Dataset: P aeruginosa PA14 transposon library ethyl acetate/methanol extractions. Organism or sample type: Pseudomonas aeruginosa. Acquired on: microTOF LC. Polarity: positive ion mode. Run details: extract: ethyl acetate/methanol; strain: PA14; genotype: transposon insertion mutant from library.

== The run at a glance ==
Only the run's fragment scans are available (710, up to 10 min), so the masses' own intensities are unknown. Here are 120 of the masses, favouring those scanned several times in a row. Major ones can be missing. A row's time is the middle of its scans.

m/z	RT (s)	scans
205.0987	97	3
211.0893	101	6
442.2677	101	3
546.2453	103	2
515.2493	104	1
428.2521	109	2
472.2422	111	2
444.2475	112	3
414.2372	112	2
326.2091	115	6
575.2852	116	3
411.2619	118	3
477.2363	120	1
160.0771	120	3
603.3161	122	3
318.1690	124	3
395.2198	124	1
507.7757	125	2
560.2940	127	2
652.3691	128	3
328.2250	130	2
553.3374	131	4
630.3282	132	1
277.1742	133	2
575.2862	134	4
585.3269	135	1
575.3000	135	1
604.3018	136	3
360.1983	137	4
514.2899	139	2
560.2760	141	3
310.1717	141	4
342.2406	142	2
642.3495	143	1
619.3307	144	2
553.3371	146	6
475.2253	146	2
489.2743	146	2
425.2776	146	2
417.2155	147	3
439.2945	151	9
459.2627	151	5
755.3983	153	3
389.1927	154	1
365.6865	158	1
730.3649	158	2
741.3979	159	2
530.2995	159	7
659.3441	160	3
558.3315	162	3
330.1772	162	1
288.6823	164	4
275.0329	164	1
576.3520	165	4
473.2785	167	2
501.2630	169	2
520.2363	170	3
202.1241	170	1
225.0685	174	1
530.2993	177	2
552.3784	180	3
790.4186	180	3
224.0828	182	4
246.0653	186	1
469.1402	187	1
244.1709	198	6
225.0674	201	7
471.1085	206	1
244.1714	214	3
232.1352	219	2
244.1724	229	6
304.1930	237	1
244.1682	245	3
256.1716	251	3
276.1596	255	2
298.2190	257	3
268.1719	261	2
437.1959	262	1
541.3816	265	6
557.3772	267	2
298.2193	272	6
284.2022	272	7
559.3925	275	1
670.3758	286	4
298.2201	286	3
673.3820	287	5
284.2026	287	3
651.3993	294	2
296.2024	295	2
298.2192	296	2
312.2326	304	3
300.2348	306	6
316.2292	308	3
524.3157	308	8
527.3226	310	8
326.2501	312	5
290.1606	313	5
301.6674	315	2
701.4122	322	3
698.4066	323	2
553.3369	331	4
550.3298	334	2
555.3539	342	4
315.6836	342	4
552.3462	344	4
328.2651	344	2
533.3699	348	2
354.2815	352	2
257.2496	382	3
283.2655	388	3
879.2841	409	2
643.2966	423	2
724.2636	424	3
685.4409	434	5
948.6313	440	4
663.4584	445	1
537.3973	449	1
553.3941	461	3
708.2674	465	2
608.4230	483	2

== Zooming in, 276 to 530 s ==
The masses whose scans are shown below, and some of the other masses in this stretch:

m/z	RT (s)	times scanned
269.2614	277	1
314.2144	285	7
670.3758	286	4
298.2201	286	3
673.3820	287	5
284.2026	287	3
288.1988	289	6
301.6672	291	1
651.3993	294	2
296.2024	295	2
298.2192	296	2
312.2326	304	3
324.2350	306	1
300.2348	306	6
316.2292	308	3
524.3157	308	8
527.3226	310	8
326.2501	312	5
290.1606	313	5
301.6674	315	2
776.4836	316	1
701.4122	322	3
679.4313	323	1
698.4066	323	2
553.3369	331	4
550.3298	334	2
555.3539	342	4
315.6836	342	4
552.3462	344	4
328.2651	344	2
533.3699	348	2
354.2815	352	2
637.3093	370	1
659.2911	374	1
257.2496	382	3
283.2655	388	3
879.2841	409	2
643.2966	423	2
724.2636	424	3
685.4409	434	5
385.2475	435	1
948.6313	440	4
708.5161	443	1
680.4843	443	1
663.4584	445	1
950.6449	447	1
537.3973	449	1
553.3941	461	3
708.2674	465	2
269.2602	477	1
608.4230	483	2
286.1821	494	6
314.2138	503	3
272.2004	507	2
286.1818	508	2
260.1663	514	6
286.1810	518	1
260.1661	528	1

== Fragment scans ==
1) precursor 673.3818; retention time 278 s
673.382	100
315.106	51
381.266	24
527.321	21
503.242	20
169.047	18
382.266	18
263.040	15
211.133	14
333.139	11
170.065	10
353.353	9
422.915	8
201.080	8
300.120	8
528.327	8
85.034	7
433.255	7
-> Fragments: 503.242 C22H40NaO11+, 381.266 C22H37O5+. Best ion formula, uncertain: C32H58NaO13+.
Possible structures for C32H58O13 [M+Na]+ (probability): Rha-Rha-C10-C10, CCCCCCCC(CC(=O)O)OC(=O)CC(CCCCCCC)OC1OC(C)C(O)C(O)C1OC1OC(C)C(O)C(O)C1O, p=0.38; CCCCCCCC(CC(=O)O)OC(=O)CC(CCCCCCC)OC1OC(C)C(O)C(OC2OC(C)C(O)C(O)C2O)C1O, p=0.04; CCCCCC(C)C(CC(=O)O)OC(=O)CC(OC1OC(C)C(O)C(O)C1OC1OC(C)C(O)C(O)C1O)C(C)CCCCC, p=0.03; none of these, p=0.55

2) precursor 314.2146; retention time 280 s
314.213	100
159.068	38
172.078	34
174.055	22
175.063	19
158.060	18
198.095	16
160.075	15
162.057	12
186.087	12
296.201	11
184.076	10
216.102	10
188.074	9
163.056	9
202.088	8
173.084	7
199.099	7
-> Peaks explained: 174.055 C10H8NO2+, 172.078 C11H10NO+, 158.060 C10H8NO+. Ion C20H28NO2+, likely [M+H]+ of C20H27NO2; structure open.

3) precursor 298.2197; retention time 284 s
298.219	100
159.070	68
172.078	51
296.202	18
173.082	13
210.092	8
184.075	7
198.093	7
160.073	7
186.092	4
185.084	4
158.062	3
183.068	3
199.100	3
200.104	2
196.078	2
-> Fragment formulas: 198.093 C13H12NO+, 186.092 C12H12NO+, 184.075 C12H10NO+, 172.078 C11H10NO+. [M+H]+ of C20H27NO; a weak lead is CCCCCCCCC=CCc1cc(=O)c2ccccc2[nH]1 or something close to it. Class: Quinolines and derivatives.

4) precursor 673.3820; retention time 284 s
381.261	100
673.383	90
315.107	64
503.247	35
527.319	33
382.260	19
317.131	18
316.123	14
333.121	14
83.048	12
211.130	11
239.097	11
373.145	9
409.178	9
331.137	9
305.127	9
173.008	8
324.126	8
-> [M+Na]+ of C32H58O13; a weak lead is Rha-Rha-C10-C10, CCCCCCCC(CC(=O)O)OC(=O)CC(CCCCCCC)OC1OC(C)C(O)C(O)C1OC1OC(C)C(O)C(O)C1O or something close to it. Class: Fatty Acyls. This scan alone may not settle the call.

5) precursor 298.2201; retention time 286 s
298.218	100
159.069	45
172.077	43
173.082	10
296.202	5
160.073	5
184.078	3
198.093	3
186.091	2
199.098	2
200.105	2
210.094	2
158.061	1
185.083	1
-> Fragment formulas: 198.093 C13H12NO+, 186.091 C12H12NO+, 184.078 C12H10NO+, 172.077 C11H10NO+. [M+H]+ of C20H27NO; a weak lead is CCCCCCCCC=CCc1cc(=O)c2ccccc2[nH]1 or something close to it. Class: Quinolines and derivatives.

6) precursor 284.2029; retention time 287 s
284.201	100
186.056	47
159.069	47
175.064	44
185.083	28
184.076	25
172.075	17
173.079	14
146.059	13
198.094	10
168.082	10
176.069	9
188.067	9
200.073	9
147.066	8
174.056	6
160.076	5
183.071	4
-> Probably not a sample metabolite as such: calcium adduct ion, CaC13H30N3O+.

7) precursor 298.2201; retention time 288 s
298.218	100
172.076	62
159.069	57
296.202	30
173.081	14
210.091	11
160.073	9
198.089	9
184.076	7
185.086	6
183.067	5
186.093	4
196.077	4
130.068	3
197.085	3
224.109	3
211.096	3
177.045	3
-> Fragment formulas: 198.089 C13H12NO+, 186.093 C12H12NO+, 184.076 C12H10NO+, 172.076 C11H10NO+. [M+H]+ of C20H27NO; a weak lead is CCCCCCCCC=CCc1cc(=O)c2ccccc2[nH]1 or something close to it.

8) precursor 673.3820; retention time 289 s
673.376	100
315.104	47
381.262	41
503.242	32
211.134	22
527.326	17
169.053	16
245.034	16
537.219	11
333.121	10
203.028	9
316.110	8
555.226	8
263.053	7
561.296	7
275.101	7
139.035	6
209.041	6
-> [M+Na]+ of C32H58O13; a weak lead is Rha-Rha-C10-C10, CCCCCCCC(CC(=O)O)OC(=O)CC(CCCCCCC)OC1OC(C)C(O)C(O)C1OC1OC(C)C(O)C(O)C1O or something close to it. This scan alone may not settle the call.

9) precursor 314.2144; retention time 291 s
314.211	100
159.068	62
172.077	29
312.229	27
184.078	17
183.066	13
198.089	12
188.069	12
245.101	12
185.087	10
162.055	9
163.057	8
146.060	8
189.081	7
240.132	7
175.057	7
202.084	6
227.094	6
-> Ion C20H28NO2+, likely [M+H]+ of C20H27NO2; structure open.

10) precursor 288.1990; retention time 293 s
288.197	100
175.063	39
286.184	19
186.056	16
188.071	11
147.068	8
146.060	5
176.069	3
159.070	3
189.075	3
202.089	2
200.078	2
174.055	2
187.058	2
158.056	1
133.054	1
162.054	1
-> Probably not a sample metabolite as such: calcium adduct ion, CaC17H30N+.

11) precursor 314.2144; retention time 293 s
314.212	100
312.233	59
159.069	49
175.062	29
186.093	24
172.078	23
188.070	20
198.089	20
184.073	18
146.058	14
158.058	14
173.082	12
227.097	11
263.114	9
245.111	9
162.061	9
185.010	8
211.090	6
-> Best ion formula, uncertain: C20H28NO2+.

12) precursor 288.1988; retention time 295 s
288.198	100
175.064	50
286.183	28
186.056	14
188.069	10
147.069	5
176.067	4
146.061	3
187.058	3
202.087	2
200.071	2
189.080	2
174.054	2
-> Probably not a sample metabolite as such: calcium adduct ion, CaC17H30N+.

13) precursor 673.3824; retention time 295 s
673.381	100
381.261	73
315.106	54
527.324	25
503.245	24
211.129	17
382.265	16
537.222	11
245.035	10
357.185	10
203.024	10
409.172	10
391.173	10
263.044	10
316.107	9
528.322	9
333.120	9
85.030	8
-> Fragment formulas: 333.120 C14H21O9+, 211.129 C10H20NaO3+. [M+Na]+ of C32H58O13; a weak lead is Rha-Rha-C10-C10, CCCCCCCC(CC(=O)O)OC(=O)CC(CCCCCCC)OC1OC(C)C(O)C(O)C1OC1OC(C)C(O)C(O)C1O or something close to it.

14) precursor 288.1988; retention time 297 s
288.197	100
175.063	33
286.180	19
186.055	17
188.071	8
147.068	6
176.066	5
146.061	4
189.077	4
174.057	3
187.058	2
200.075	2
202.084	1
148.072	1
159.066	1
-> Probably not a sample metabolite as such: calcium adduct ion, CaC17H30N+.

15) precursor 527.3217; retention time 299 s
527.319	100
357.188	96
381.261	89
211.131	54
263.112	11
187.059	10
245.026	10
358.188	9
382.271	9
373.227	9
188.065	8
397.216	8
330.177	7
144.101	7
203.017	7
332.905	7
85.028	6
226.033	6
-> Assigned ions: 397.216 C19H34NaO7+, 85.028 C4H5O2+. Likely Rha-C10-C10, CCCCCCCC(CC(=O)O)OC(=O)CC(CCCCCCC)OC1OC(C)C(O)C(O)C1O or a close isomer (C26H48O9, [M+Na]+).

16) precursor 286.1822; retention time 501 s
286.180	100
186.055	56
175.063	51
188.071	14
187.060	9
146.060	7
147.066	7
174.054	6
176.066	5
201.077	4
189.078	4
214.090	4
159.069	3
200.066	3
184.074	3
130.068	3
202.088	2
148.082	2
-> Probably not a sample metabolite as such: calcium adduct ion, CaC15H29NNa+.

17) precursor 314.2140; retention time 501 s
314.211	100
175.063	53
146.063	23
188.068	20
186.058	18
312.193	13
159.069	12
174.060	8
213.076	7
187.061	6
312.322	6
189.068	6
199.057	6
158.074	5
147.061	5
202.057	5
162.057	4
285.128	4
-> Best ion formula, uncertain: C20H28NO2+. This scan alone may not settle the call.

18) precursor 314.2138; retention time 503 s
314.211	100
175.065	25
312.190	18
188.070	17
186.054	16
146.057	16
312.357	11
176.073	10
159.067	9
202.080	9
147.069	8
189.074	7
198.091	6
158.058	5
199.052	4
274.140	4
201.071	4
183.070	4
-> Best ion formula, uncertain: C20H28NO2+. This scan alone may not settle the call.

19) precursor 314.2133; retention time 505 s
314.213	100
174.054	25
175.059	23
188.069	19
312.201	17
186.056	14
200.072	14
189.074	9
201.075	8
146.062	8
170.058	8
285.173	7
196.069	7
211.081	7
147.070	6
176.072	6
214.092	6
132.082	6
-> Reads as metal adduct ion.

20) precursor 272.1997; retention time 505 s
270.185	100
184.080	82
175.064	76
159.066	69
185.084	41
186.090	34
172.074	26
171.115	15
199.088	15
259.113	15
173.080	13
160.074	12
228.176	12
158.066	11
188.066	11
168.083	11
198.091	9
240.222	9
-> Fragments: 228.176 C16H22N+, 186.090 C12H12NO+, 171.115 C13H15+. Ion C18H26NO+, likely [M+H]+ of C18H25NO; structure open.

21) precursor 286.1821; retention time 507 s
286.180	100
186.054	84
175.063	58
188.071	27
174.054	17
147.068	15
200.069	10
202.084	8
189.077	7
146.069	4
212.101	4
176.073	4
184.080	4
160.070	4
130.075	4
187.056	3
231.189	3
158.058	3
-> Probably not a sample metabolite as such: calcium adduct ion, CaC15H29NNa+.

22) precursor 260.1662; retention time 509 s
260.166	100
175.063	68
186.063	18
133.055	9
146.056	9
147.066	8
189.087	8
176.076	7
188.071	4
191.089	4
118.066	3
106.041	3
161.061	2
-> Peaks explained: 188.071 C11H10NO2+, 118.066 C8H8N+. Tentatively 2-heptyl-3-hydroxy-4(1H)-Quinolone, CCCCCCCc1nc2ccccc2c(O)c1O (C16H21NO2, [M+H]+).
Possible structures for C16H21NO2 [M+H]+ (probability): 2-heptyl-3-hydroxy-4(1H)-Quinolone, CCCCCCCc1nc2ccccc2c(O)c1O, p=0.51; none of these, p=0.49

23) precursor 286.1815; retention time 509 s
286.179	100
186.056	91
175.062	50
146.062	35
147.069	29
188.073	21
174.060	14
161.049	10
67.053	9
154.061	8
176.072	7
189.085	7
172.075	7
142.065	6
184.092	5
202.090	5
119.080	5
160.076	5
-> Probably not a sample metabolite as such: calcium adduct ion, CaC15H29NNa+.

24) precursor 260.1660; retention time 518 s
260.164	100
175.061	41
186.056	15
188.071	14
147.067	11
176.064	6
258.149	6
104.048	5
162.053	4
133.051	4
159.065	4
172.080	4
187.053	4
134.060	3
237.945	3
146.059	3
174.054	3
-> Fragments: 188.071 C11H10NO2+, 104.048 C7H6N+. Ion C16H22NO2+, likely [M+H]+ of C16H21NO2; structure open.
Possible structures for C16H21NO2 [M+H]+ (probability): 2-heptyl-3-hydroxy-4(1H)-Quinolone, CCCCCCCc1nc2ccccc2c(O)c1O, p=0.38; none of these, p=0.62

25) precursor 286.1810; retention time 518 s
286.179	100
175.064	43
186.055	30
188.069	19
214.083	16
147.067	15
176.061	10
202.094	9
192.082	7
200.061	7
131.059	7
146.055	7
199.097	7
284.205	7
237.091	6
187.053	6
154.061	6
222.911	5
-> Fragment formulas: 188.069 C11H10NO2+, 186.055 C11H8NO2+. Best ion formula, uncertain: C18H24NO2+.

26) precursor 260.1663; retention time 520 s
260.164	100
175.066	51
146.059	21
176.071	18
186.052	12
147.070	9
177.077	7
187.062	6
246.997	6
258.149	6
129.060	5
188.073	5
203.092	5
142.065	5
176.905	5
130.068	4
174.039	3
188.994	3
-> Fragment formulas: 146.059 C9H8NO+, 142.065 C10H8N+. Tentatively 2-heptyl-3-hydroxy-4(1H)-Quinolone, CCCCCCCc1nc2ccccc2c(O)c1O (C16H21NO2, [M+H]+).

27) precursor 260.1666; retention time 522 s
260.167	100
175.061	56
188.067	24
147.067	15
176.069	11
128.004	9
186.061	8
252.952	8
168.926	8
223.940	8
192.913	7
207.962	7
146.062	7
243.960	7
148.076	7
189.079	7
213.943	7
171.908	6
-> Fragments: 176.069 C10H10NO2+, 148.076 C9H10NO+. Likely 2-heptyl-3-hydroxy-4(1H)-Quinolone, CCCCCCCc1nc2ccccc2c(O)c1O or a close isomer (C16H21NO2, [M+H]+).

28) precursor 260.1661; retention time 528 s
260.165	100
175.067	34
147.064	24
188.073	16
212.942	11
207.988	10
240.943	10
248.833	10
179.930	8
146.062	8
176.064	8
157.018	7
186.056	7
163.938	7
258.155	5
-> Ion C16H22NO2+, likely [M+H]+ of C16H21NO2; structure open.

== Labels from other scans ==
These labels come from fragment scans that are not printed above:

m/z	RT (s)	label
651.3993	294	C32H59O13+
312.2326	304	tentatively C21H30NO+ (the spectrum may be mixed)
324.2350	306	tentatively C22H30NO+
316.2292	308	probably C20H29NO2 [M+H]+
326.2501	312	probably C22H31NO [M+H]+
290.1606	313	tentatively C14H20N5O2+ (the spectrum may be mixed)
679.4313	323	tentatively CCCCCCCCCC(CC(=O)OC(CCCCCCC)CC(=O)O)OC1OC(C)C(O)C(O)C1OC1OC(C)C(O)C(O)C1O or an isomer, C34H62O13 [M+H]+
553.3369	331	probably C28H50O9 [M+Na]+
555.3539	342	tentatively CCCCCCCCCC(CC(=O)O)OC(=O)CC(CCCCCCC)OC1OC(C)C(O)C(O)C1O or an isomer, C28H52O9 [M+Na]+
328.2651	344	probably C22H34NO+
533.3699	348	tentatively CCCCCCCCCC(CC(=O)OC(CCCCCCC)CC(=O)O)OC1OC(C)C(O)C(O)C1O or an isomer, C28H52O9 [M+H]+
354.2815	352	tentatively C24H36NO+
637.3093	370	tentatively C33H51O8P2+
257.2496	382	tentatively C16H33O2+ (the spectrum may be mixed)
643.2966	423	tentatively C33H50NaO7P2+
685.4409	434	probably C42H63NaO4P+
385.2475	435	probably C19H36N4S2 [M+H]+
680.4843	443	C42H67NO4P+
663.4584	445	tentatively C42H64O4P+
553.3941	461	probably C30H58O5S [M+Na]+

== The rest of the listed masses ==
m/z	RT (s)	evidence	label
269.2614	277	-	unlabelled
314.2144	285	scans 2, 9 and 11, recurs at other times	probably C20H27NO2 [M+H]+ (perhaps background, or a peak's tail)
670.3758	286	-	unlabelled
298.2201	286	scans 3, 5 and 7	tentatively CCCCCCCCC=CCc1cc(=O)c2ccccc2[nH]1 or an isomer, C20H27NO [M+H]+
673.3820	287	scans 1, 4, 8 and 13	tentatively Rha-Rha-C10-C10 or an isomer, C32H58O13 [M+Na]+
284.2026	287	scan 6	probably a calcium adduct ion
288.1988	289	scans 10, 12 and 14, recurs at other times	probably a calcium adduct ion (perhaps background, or a peak's tail)
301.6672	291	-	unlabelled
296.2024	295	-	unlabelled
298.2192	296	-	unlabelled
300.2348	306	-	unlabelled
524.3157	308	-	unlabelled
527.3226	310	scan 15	likely Rha-C10-C10 or an isomer, C26H48O9 [M+Na]+
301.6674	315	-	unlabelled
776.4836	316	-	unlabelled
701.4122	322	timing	probably [M+Na]+ of the molecule that gives 679.4313 (C34H62O13)
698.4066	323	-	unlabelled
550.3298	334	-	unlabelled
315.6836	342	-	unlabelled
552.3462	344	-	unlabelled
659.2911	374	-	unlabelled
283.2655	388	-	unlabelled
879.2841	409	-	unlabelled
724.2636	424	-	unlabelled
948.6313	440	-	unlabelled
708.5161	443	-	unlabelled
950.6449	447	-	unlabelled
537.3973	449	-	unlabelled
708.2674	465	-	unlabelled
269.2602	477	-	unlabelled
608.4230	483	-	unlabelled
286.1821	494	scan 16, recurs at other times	probably a calcium adduct ion (perhaps background, or a peak's tail)
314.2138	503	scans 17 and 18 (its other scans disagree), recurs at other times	tentatively C20H28NO2+ (perhaps background, or a peak's tail)
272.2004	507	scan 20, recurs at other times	probably C18H25NO [M+H]+ (perhaps background, or a peak's tail)
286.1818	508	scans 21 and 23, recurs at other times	probably a calcium adduct ion (perhaps background, or a peak's tail)
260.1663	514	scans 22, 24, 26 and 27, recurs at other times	likely 2-heptyl-3-hydroxy-4(1H)-Quinolone or an isomer, C16H21NO2 [M+H]+ (perhaps background, or a peak's tail)
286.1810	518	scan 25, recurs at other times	tentatively C18H24NO2+ (perhaps background, or a peak's tail)
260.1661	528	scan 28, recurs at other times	probably C16H21NO2 [M+H]+ (perhaps background, or a peak's tail)

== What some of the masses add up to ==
- At 323 s, 2 masses probably come from one molecule, tentatively CCCCCCCCCC(CC(=O)OC(CCCCCCC)CC(=O)O)OC1OC(C)C(O)C(O)C1OC1OC(C)C(O)C(O)C1O or an isomer (C34H62O13): 679.4313 [M+H]+ and 701.4122 [M+Na]+.